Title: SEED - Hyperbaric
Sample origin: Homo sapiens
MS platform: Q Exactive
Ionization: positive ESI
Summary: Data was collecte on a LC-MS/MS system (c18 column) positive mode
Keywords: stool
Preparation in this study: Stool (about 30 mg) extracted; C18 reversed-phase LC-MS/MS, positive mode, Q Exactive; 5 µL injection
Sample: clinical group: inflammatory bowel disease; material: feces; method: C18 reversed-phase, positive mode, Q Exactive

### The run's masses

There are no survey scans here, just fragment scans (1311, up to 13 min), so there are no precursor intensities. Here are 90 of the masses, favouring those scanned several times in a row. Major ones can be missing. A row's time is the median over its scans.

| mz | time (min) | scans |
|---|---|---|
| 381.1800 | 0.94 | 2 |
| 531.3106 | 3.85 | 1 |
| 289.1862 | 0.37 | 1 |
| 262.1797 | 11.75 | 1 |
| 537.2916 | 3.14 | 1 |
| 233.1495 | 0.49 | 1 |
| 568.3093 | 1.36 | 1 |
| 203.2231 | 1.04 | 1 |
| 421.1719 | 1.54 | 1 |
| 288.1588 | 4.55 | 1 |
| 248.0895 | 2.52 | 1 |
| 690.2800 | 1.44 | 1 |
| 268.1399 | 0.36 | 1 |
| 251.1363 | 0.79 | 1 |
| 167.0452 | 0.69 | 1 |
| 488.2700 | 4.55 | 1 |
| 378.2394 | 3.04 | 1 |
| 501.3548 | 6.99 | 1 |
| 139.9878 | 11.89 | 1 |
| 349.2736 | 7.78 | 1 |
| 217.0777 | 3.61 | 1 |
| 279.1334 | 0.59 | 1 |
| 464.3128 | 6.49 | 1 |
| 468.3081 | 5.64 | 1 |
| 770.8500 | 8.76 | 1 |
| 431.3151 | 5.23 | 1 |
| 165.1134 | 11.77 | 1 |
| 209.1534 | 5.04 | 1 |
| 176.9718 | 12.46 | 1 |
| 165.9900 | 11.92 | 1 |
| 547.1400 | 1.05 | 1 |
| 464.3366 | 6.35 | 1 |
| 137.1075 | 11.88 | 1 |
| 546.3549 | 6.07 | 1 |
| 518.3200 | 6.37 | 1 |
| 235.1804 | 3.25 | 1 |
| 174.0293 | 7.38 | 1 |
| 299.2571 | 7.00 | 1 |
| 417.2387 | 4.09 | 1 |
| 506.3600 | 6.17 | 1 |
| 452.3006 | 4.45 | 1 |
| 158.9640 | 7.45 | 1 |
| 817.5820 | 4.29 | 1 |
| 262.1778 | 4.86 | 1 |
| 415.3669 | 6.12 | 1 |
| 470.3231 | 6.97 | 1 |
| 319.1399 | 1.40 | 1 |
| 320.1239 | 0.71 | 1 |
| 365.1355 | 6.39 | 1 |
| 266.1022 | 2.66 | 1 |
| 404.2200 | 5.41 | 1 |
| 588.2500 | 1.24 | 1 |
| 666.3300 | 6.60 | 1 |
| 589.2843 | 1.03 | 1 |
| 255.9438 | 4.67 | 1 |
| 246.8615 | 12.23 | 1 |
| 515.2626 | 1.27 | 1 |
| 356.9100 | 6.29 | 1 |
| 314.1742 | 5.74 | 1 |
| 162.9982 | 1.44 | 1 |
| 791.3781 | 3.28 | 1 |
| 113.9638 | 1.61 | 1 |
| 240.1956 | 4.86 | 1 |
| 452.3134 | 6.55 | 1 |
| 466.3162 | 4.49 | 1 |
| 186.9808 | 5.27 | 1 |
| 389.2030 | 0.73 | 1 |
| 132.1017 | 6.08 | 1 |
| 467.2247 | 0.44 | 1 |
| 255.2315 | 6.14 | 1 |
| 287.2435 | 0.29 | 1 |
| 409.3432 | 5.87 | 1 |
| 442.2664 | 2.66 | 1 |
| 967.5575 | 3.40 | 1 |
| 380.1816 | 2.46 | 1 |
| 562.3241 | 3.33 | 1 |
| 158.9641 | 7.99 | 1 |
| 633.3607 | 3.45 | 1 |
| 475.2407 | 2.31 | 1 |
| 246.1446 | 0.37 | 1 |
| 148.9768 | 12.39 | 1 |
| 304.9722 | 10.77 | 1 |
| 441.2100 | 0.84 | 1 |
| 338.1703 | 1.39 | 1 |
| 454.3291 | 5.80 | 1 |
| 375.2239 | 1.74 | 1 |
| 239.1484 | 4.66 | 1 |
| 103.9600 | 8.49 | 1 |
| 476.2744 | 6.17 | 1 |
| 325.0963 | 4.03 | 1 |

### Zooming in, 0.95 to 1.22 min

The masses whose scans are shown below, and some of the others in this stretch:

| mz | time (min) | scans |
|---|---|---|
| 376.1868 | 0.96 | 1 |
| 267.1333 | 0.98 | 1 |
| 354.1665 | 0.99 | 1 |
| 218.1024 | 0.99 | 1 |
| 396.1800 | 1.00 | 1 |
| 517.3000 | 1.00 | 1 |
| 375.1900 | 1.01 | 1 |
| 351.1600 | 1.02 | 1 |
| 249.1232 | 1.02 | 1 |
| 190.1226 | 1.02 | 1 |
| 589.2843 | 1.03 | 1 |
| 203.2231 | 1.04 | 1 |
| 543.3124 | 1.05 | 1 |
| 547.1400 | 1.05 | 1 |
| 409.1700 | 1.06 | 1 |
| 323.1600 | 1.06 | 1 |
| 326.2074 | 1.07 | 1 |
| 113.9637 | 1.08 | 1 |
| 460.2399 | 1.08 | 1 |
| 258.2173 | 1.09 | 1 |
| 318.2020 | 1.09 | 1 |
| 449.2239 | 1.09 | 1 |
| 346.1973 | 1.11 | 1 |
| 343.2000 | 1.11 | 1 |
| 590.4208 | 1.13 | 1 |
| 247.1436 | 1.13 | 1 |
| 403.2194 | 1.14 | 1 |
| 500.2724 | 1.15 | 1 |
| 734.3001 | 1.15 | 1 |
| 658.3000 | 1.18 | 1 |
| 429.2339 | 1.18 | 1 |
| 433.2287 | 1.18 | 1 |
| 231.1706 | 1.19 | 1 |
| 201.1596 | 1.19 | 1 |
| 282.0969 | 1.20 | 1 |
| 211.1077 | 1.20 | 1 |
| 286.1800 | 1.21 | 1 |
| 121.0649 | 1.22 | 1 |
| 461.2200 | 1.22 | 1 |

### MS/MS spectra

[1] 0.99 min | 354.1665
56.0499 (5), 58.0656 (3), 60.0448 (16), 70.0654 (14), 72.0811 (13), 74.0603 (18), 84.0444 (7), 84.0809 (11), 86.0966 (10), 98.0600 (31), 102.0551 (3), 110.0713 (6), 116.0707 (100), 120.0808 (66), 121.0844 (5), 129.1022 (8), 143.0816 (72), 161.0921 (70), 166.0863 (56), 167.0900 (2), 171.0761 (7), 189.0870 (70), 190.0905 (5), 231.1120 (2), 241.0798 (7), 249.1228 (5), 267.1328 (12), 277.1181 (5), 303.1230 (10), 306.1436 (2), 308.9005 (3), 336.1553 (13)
[M+H]+ of C16H23N3O6; probably Ser-Thr-Phe, CC(O)C(NC(=O)C(N)CO)C(=O)NC(Cc1ccccc1)C(=O)O or a near isomer. Confidence 0.71. Likely class: Polypeptides.
Annotated peaks: 56.0499 C3H6N+; 60.0448 C2H6NO+; 70.0654 C4H8N+; 72.0811 C4H10N+; 74.0603 C3H8NO+; 84.0444 C4H6NO+; 84.0809 C5H10N+; 86.0966 C5H12N+; 98.0600 C5H8NO+; 110.0713 C5H8N3+; 116.0707 C5H10NO2+; 120.0808 C8H10N+; 129.1022 C6H13N2O+; 143.0816 C6H11N2O2+; 161.0921 C6H13N2O3+; 166.0863 C9H12NO2+; 171.0761 C7H11N2O3+; 189.0870 C7H13N2O4+; 249.1228 C13H17N2O3+; 267.1328 C13H19N2O4+; 277.1181 C14H17N2O4+; 336.1553 C16H22N3O5+

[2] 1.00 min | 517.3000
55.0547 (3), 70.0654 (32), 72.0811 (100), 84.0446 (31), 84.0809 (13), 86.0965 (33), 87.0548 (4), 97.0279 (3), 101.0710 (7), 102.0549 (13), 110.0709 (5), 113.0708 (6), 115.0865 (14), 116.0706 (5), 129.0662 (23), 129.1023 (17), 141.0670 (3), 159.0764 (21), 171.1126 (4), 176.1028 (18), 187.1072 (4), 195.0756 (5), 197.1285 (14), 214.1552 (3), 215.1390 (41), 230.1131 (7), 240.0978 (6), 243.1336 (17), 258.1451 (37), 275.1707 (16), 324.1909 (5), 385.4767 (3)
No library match. No confident formula. Fragments with one fitting formula: 159.0764 C6H11N2O3+, 129.1023 C6H13N2O+, 129.0662 C5H9N2O2+, 116.0706 C5H10NO2+, 115.0865 C5H11N2O+, 113.0708 C5H9N2O+, 102.0549 C4H8NO2+, 101.0710 C4H9N2O+, 86.0965 C5H12N+, 84.0809 C5H10N+, 84.0446 C4H6NO+, 72.0811 C4H10N+, 70.0654 C4H8N+. Often a marker: 86.0965 (leucine or isoleucine immonium), 84.0446 (glutamate or glutamine fragment), 70.0654 (proline immonium); isomers are possible.

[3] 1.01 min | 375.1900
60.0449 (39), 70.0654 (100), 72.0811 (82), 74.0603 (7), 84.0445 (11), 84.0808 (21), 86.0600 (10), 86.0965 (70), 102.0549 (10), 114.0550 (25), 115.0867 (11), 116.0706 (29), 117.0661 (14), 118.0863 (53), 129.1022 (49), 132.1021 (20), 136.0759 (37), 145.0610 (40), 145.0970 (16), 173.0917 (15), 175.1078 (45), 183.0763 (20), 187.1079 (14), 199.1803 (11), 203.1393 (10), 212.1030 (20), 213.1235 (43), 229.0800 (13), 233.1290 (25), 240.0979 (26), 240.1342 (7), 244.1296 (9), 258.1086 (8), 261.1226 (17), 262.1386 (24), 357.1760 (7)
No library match. Ranked ion formulas (unconfirmed): C20H27N2O5+, score 0.23. Fragments with one fitting formula: 173.0917 C7H13N2O3+, 145.0970 C6H13N2O2+, 145.0610 C5H9N2O3+, 136.0759 C8H10NO+, 132.1021 C6H14NO2+, 129.1022 C6H13N2O+, 118.0863 C5H12NO2+, 117.0661 C4H9N2O2+, 116.0706 C5H10NO2+, 115.0867 C5H11N2O+, 114.0550 C5H8NO2+, 102.0549 C4H8NO2+, 86.0965 C5H12N+, 86.0600 C4H8NO+, 84.0808 C5H10N+, 84.0445 C4H6NO+, 74.0603 C3H8NO+, 72.0811 C4H10N+, 70.0654 C4H8N+, 60.0449 C2H6NO+. Often a marker: 136.0759 (tyrosine immonium), 86.0965 (leucine or isoleucine immonium), 84.0808 (lysine or pipecolate immonium); isomers are possible.

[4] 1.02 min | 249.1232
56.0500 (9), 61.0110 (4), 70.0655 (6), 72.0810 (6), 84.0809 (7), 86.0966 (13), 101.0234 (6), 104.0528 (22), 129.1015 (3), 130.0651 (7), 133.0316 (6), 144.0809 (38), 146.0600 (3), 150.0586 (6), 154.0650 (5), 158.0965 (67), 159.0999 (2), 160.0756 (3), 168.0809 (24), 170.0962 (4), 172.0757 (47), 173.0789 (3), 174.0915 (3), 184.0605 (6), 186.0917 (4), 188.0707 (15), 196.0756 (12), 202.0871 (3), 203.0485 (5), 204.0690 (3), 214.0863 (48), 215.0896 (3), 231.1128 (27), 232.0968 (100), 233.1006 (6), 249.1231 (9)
Ion formula C13H17N2O3+; adduct and structure open. Confidence 0.94.
Annotated peaks: 56.0500 C3H6N+; 70.0655 C4H8N+; 72.0810 C4H10N+; 84.0809 C5H10N+; 86.0966 C5H12N+; 101.0234 C4H5O3+; 130.0651 C9H8N+; 144.0809 C10H10N+; 154.0650 C11H8N+; 158.0965 C11H12N+; 168.0809 C12H10N+; 172.0757 C11H10NO+; 188.0707 C11H10NO2+; 196.0756 C13H10NO+; 214.0863 C13H12NO2+; 231.1128 C13H15N2O2+; 232.0968 C13H14NO3+; 249.1231 C13H17N2O3+ (precursor)

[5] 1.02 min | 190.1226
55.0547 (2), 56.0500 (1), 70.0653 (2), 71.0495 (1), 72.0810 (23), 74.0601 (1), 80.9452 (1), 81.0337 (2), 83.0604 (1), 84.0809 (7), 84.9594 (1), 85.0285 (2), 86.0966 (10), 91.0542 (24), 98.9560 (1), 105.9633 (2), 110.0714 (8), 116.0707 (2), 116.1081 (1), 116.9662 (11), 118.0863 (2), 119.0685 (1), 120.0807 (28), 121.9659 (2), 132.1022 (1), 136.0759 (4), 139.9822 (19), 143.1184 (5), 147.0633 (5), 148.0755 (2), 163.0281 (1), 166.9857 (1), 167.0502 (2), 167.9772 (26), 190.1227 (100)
Ion formula C12H16NO+; adduct and structure open. Confidence 0.97.
Annotated peaks: 55.0547 C4H7+; 70.0653 C4H8N+; 72.0810 C4H10N+; 81.0337 C5H5O+; 84.0809 C5H10N+; 86.0966 C5H12N+; 91.0542 C7H7+; 120.0807 C8H10N+; 136.0759 C8H10NO+; 148.0755 C9H10NO+; 190.1227 C12H16NO+ (precursor)

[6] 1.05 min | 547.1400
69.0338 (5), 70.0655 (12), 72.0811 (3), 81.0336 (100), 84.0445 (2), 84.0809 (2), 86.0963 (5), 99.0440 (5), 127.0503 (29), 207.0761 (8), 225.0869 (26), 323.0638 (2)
[M+H]+ of C20H27N4O12P; best candidate, uncertain: Cc1cn(C2CC(O)C(COP(=O)(O)OC3CC(n4cc(C)c(=O)[nH]c4=O)OC3CO)O2)c(=O)[nH]c1=O. Confidence 0.53.
Annotated peaks: 69.0338 C4H5O+; 70.0655 C4H8N+; 81.0336 C5H5O+; 86.0963 C5H12N+; 99.0440 C5H7O2+; 127.0503 C5H7N2O2+; 207.0761 C10H11N2O3+; 225.0869 C10H13N2O4+

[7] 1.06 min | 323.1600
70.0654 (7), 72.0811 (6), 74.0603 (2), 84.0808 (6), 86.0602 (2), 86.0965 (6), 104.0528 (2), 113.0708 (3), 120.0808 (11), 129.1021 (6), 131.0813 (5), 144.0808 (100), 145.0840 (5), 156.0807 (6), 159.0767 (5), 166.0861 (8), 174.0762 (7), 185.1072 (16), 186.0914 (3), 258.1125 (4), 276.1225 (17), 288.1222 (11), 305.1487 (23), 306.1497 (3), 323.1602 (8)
C16H23N2O5+; most likely C16H22N2O5 as [M+H]+. No structure assigned. Confidence 0.99.
Annotated peaks: 70.0654 C4H8N+; 72.0811 C4H10N+; 84.0808 C5H10N+; 86.0965 C5H12N+; 120.0808 C8H10N+; 129.1021 C6H13N2O+; 131.0813 C5H11N2O2+; 144.0808 C10H10N+; 156.0807 C11H10N+; 159.0767 C6H11N2O3+; 166.0861 C9H12NO2+; 174.0762 C7H12NO4+; 185.1072 C12H13N2+; 276.1225 C15H18NO4+; 288.1222 C16H18NO4+; 305.1487 C16H21N2O4+; 323.1602 C16H23N2O5+ (precursor)

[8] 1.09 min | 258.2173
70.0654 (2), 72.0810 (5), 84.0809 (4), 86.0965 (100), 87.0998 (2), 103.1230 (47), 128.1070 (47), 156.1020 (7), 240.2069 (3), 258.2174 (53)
C13H28N3O2+; most likely C13H27N3O2 as [M+H]+. No structure assigned. Confidence 0.98. Likely class: Carboxylic acids and derivatives.
Annotated peaks: 72.0810 C4H10N+; 84.0809 C5H10N+; 86.0965 C5H12N+; 103.1230 C5H15N2+; 128.1070 C7H14NO+; 156.1020 C8H14NO2+; 258.2174 C13H28N3O2+ (precursor)
Structure candidates for C13H27N3O2 [M+H]+, most likely first: 0.10 CC(=O)NC(CC(C)C)C(=O)NCCCCCN (in silico); 0.08 CCC(C)C(NC(C)=O)C(=O)NCCCCCN (in silico); 0.82 not listed

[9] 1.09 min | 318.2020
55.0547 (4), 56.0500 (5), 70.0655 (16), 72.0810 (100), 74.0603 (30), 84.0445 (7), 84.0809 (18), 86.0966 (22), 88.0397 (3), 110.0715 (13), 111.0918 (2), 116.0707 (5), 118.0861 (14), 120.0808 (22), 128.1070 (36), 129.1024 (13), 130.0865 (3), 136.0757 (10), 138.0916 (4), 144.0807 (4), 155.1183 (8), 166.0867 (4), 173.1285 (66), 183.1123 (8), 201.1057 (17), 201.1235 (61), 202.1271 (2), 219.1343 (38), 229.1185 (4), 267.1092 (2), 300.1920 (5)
C14H28N3O5+; most likely C14H27N3O5 as [M+H]+. No structure assigned. Confidence 0.99.
Annotated peaks: 55.0547 C4H7+; 56.0500 C3H6N+; 70.0655 C4H8N+; 72.0810 C4H10N+; 74.0603 C3H8NO+; 84.0445 C4H6NO+; 84.0809 C5H10N+; 86.0966 C5H12N+; 110.0715 C5H8N3+; 116.0707 C5H10NO2+; 118.0861 C5H12NO2+; 120.0808 C8H10N+; 128.1070 C7H14NO+; 129.1024 C6H13N2O+; 136.0757 C8H10NO+; 138.0916 C8H12NO+; 155.1183 C8H15N2O+; 166.0867 C9H12NO2+; 173.1285 C8H17N2O2+; 183.1123 C9H15N2O2+; 201.1235 C9H17N2O3+; 219.1343 C9H19N2O4+; 300.1920 C14H26N3O4+
Structure candidates for C14H27N3O5 [M+H]+, most likely first: 0.49 Val-Thr-Val, CC(C)C(N)C(=O)NC(C(=O)NC(C(=O)O)C(C)C)C(C)O; 0.51 not listed

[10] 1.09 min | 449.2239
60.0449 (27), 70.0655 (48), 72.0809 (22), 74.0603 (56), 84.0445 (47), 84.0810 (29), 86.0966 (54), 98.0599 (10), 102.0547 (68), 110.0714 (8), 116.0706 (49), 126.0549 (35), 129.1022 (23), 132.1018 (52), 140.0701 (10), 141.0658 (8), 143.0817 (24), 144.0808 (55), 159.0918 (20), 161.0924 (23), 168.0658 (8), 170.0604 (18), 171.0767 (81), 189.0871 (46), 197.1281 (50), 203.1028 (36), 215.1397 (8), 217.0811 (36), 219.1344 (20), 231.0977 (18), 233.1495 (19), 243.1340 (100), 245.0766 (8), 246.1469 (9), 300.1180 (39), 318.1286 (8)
C18H33N4O9+; most likely C18H32N4O9 as [M+H]+. No structure assigned. Confidence 0.93.
Annotated peaks: 60.0449 C2H6NO+; 70.0655 C4H8N+; 72.0809 C4H10N+; 74.0603 C3H8NO+; 84.0445 C4H6NO+; 84.0810 C5H10N+; 86.0966 C5H12N+; 98.0599 C5H8NO+; 102.0547 C4H8NO2+; 110.0714 C5H8N3+; 116.0706 C5H10NO2+; 126.0549 C6H8NO2+; 129.1022 C6H13N2O+; 132.1018 C6H14NO2+; 140.0701 C7H10NO2+; 141.0658 C6H9N2O2+; 143.0817 C6H11N2O2+; 144.0808 C10H10N+; 159.0918 C10H11N2+; 161.0924 C6H13N2O3+; 168.0658 C8H10NO3+; 170.0604 C11H8NO+; 171.0767 C7H11N2O3+; 189.0871 C7H13N2O4+; 197.1281 C10H17N2O2+; 203.1028 C8H15N2O4+; 215.1397 C10H19N2O3+; 217.0811 C8H13N2O5+; 219.1344 C9H19N2O4+; 231.0977 C9H15N2O5+; 233.1495 C10H21N2O4+; 243.1340 C11H19N2O4+; 245.0766 C9H13N2O6+; 300.1180 C12H18N3O6+; 318.1286 C12H20N3O7+
Structure candidates for C18H32N4O9 [M+H]+, most likely first: 0.12 CC(C)CC(NC(=O)C(CCC(=O)O)NC(=O)C(NC(=O)C(N)CO)C(C)O)C(=O)O (in silico); 0.03 CCC(C)C(NC(=O)C(CCC(=O)O)NC(=O)C(NC(=O)C(N)CO)C(C)O)C(=O)O (in silico); 0.85 not listed

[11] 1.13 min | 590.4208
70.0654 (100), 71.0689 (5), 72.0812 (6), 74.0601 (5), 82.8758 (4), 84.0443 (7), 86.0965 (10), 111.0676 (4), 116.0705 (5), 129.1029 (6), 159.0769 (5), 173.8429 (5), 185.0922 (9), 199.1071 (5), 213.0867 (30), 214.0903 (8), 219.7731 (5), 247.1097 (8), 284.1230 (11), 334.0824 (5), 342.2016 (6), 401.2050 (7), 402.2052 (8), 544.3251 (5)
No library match. No confident formula. Fragments with one fitting formula: 159.0769 C6H11N2O3+, 129.1029 C6H13N2O+, 86.0965 C5H12N+, 84.0443 C4H6NO+, 74.0601 C3H8NO+, 72.0812 C4H10N+, 70.0654 C4H8N+. Often a marker: 70.0654 (proline immonium); isomers are possible.

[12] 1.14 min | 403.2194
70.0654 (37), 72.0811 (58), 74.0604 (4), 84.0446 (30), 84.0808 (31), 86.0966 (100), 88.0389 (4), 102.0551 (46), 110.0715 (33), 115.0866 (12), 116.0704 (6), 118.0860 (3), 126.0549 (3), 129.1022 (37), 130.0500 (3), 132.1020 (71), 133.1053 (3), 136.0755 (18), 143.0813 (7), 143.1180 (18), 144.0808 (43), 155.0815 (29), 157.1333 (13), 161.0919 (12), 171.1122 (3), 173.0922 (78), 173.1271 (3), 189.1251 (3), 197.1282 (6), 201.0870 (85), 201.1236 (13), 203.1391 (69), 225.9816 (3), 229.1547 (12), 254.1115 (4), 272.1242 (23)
C17H31N4O7+; most likely C17H30N4O7 as [M+H]+. No structure assigned. Confidence 0.95.
Annotated peaks: 70.0654 C4H8N+; 72.0811 C4H10N+; 84.0446 C4H6NO+; 84.0808 C5H10N+; 86.0966 C5H12N+; 102.0551 C4H8NO2+; 110.0715 C5H8N3+; 115.0866 C5H11N2O+; 116.0704 C5H10NO2+; 129.1022 C6H13N2O+; 132.1020 C6H14NO2+; 136.0755 C8H10NO+; 143.0813 C6H11N2O2+; 143.1180 C7H15N2O+; 144.0808 C10H10N+; 155.0815 C7H11N2O2+; 157.1333 C8H17N2O+; 161.0919 C6H13N2O3+; 173.0922 C7H13N2O3+; 197.1282 C10H17N2O2+; 201.0870 C8H13N2O4+; 201.1236 C9H17N2O3+; 203.1391 C9H19N2O3+; 229.1547 C11H21N2O3+; 272.1242 C11H18N3O5+

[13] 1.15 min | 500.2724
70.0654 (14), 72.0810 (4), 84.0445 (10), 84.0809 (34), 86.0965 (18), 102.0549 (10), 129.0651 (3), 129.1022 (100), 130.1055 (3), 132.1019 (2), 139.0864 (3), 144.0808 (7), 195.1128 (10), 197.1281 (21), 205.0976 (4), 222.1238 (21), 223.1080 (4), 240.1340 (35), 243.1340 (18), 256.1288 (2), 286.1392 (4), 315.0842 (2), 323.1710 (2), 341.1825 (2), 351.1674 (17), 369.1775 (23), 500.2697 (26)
Ion formula C22H38N5O8+; adduct and structure open. Confidence 0.98. Likely class: Polypeptides.
Annotated peaks: 70.0654 C4H8N+; 84.0445 C4H6NO+; 84.0809 C5H10N+; 86.0965 C5H12N+; 102.0549 C4H8NO2+; 129.1022 C6H13N2O+; 144.0808 C10H10N+; 195.1128 C10H15N2O2+; 197.1281 C10H17N2O2+; 205.0976 C11H13N2O2+; 222.1238 C11H16N3O2+; 223.1080 C11H15N2O3+; 240.1340 C11H18N3O3+; 243.1340 C11H19N2O4+; 286.1392 C12H20N3O5+; 351.1674 C16H23N4O5+; 369.1775 C16H25N4O6+; 500.2697 C22H38N5O8+ (precursor)

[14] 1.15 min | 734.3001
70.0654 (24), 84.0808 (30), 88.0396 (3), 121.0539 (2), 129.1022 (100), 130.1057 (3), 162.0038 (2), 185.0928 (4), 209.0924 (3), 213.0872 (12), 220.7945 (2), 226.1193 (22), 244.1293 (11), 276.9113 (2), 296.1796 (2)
Ion formula C29H48N7O13S+; adduct and structure open. Confidence 0.95. Likely class: Polypeptides.
Annotated peaks: 70.0654 C4H8N+; 84.0808 C5H10N+; 129.1022 C6H13N2O+; 185.0928 C8H13N2O3+; 213.0872 C9H13N2O4+; 226.1193 C10H16N3O3+; 244.1293 C10H18N3O4+

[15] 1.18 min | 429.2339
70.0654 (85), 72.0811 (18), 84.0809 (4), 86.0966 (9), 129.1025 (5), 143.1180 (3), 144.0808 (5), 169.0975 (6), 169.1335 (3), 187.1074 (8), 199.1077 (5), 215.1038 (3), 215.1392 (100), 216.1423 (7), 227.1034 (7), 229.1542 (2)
C19H33N4O7+; most likely C19H32N4O7 as [M+H]+. No structure assigned. Confidence 0.99. Likely class: Polypeptides.
Annotated peaks: 70.0654 C4H8N+; 72.0811 C4H10N+; 86.0966 C5H12N+; 129.1025 C6H13N2O+; 144.0808 C10H10N+; 169.0975 C8H13N2O2+; 187.1074 C8H15N2O3+; 199.1077 C9H15N2O3+; 215.1392 C10H19N2O3+; 227.1034 C10H15N2O4+
Structure candidates for C19H32N4O7 [M+H]+, most likely first: 0.22 CC(C)C(N)C(=O)NC(CC(=O)O)C(=O)N1CCCC1C(=O)NC(C(=O)O)C(C)C (in silico); 0.78 not listed

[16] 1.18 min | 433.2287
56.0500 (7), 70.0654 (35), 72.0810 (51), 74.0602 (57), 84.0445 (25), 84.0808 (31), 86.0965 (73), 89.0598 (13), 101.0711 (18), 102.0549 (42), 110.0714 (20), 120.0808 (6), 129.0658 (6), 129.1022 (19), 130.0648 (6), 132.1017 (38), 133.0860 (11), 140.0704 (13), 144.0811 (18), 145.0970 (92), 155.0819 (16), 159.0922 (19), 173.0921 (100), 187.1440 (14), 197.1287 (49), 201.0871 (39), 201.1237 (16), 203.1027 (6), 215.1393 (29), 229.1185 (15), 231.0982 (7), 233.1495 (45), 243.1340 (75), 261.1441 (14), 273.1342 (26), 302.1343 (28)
C18H33N4O8+; most likely C18H32N4O8 as [M+H]+. No structure assigned. Confidence 0.97.
Annotated peaks: 56.0500 C3H6N+; 70.0654 C4H8N+; 72.0810 C4H10N+; 74.0602 C3H8NO+; 84.0445 C4H6NO+; 84.0808 C5H10N+; 86.0965 C5H12N+; 89.0598 C4H9O2+; 101.0711 C4H9N2O+; 102.0549 C4H8NO2+; 110.0714 C5H8N3+; 120.0808 C8H10N+; 129.0658 C5H9N2O2+; 129.1022 C6H13N2O+; 130.0648 C9H8N+; 132.1017 C6H14NO2+; 133.0860 C6H13O3+; 140.0704 C7H10NO2+; 144.0811 C10H10N+; 145.0970 C6H13N2O2+; 155.0819 C7H11N2O2+; 159.0922 C10H11N2+; 173.0921 C7H13N2O3+; 187.1440 C9H19N2O2+; 197.1287 C10H17N2O2+; 201.0871 C8H13N2O4+; 201.1237 C9H17N2O3+; 203.1027 C8H15N2O4+; 215.1393 C10H19N2O3+; 229.1185 C10H17N2O4+; 231.0982 C9H15N2O5+; 233.1495 C10H21N2O4+; 243.1340 C11H19N2O4+; 261.1441 C11H21N2O5+; 273.1342 C13H21O6+; 302.1343 C12H20N3O6+

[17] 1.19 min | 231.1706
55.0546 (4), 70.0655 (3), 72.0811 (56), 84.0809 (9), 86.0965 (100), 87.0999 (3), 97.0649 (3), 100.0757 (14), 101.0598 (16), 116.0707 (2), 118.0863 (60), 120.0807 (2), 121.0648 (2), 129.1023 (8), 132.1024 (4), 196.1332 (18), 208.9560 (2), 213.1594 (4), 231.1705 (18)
C11H23N2O3+; most likely C11H22N2O3 as [M+H]+. No structure assigned. Confidence 0.98. Likely class: Carboxylic acids and derivatives.
Annotated peaks: 55.0546 C4H7+; 72.0811 C4H10N+; 84.0809 C5H10N+; 86.0965 C5H12N+; 100.0757 C5H10NO+; 101.0598 C5H9O2+; 118.0863 C5H12NO2+; 129.1023 C6H13N2O+; 196.1332 C11H18NO2+; 213.1594 C11H21N2O2+; 231.1705 C11H23N2O3+ (precursor)

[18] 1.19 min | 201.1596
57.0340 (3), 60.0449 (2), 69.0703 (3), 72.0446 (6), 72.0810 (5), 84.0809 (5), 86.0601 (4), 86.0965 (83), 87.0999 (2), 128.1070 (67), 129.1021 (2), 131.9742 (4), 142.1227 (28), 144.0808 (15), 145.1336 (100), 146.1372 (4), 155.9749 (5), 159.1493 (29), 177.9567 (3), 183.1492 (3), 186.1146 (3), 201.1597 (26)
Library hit: CCC(=O)NCCCCCNC(C)=O; C10H20N2O2; [M+H]+.
Annotated peaks: 57.0340 C3H5O+; 60.0449 C2H6NO+; 69.0703 C5H9+; 72.0446 C3H6NO+; 72.0810 C4H10N+; 84.0809 C5H10N+; 86.0601 C4H8NO+; 86.0965 C5H12N+; 128.1070 C7H14NO+; 129.1021 C6H13N2O+; 142.1227 C8H16NO+; 145.1336 C7H17N2O+; 159.1493 C8H19N2O+; 183.1492 C10H19N2O+; 201.1597 C10H21N2O2+ (precursor)

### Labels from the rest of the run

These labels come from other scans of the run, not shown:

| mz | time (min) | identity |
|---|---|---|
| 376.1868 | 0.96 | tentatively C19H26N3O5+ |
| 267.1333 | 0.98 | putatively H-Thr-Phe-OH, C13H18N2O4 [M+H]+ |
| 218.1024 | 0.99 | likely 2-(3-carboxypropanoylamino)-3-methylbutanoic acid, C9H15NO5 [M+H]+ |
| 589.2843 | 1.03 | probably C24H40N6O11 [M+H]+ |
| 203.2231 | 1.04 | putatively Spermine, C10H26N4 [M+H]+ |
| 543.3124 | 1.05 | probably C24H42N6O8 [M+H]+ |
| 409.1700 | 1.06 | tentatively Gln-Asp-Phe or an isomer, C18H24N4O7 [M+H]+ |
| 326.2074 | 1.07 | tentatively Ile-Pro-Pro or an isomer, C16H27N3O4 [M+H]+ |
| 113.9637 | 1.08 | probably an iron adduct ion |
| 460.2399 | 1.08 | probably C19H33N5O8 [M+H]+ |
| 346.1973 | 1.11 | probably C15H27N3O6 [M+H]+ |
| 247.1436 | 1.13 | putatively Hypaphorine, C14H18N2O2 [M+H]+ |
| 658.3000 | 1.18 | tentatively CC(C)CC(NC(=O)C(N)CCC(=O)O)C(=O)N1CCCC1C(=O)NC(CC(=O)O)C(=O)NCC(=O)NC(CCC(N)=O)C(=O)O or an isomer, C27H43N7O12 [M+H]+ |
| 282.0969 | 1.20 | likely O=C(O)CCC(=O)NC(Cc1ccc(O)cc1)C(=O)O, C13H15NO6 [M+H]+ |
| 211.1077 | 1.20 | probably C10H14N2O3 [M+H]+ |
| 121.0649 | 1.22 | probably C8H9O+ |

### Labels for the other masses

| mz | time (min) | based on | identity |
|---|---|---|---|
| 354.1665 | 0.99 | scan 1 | likely Ser-Thr-Phe or an isomer, C16H23N3O6 [M+H]+ |
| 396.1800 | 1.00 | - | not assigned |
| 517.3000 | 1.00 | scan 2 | not assigned |
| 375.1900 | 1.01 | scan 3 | not assigned |
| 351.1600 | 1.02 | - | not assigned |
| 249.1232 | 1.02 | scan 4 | C13H17N2O3+ |
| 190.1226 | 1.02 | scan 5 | C12H16NO+ |
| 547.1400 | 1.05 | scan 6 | tentatively Cc1cn(C2CC(O)C(COP(=O)(O)OC3CC(n4cc(C)c(=O)[nH]c4=O)OC3CO)O2)c(=O)[nH]c1=O, C20H27N4O12P [M+H]+ |
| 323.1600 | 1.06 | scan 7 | probably C16H22N2O5 [M+H]+ |
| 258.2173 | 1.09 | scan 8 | probably C13H27N3O2 [M+H]+ |
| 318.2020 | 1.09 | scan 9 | probably C14H27N3O5 [M+H]+ |
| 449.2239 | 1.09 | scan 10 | probably C18H32N4O9 [M+H]+ |
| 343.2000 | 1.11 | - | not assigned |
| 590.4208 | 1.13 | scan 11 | not assigned |
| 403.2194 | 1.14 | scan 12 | probably C17H30N4O7 [M+H]+ |
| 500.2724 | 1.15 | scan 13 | C22H38N5O8+ |
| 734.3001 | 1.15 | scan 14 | C29H48N7O13S+ |
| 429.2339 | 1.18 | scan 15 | probably C19H32N4O7 [M+H]+ |
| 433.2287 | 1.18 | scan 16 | probably C18H32N4O8 [M+H]+ |
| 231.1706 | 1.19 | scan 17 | probably C11H22N2O3 [M+H]+ |
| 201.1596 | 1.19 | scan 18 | putatively CCC(=O)NCCCCCNC(C)=O, C10H20N2O2 [M+H]+ |
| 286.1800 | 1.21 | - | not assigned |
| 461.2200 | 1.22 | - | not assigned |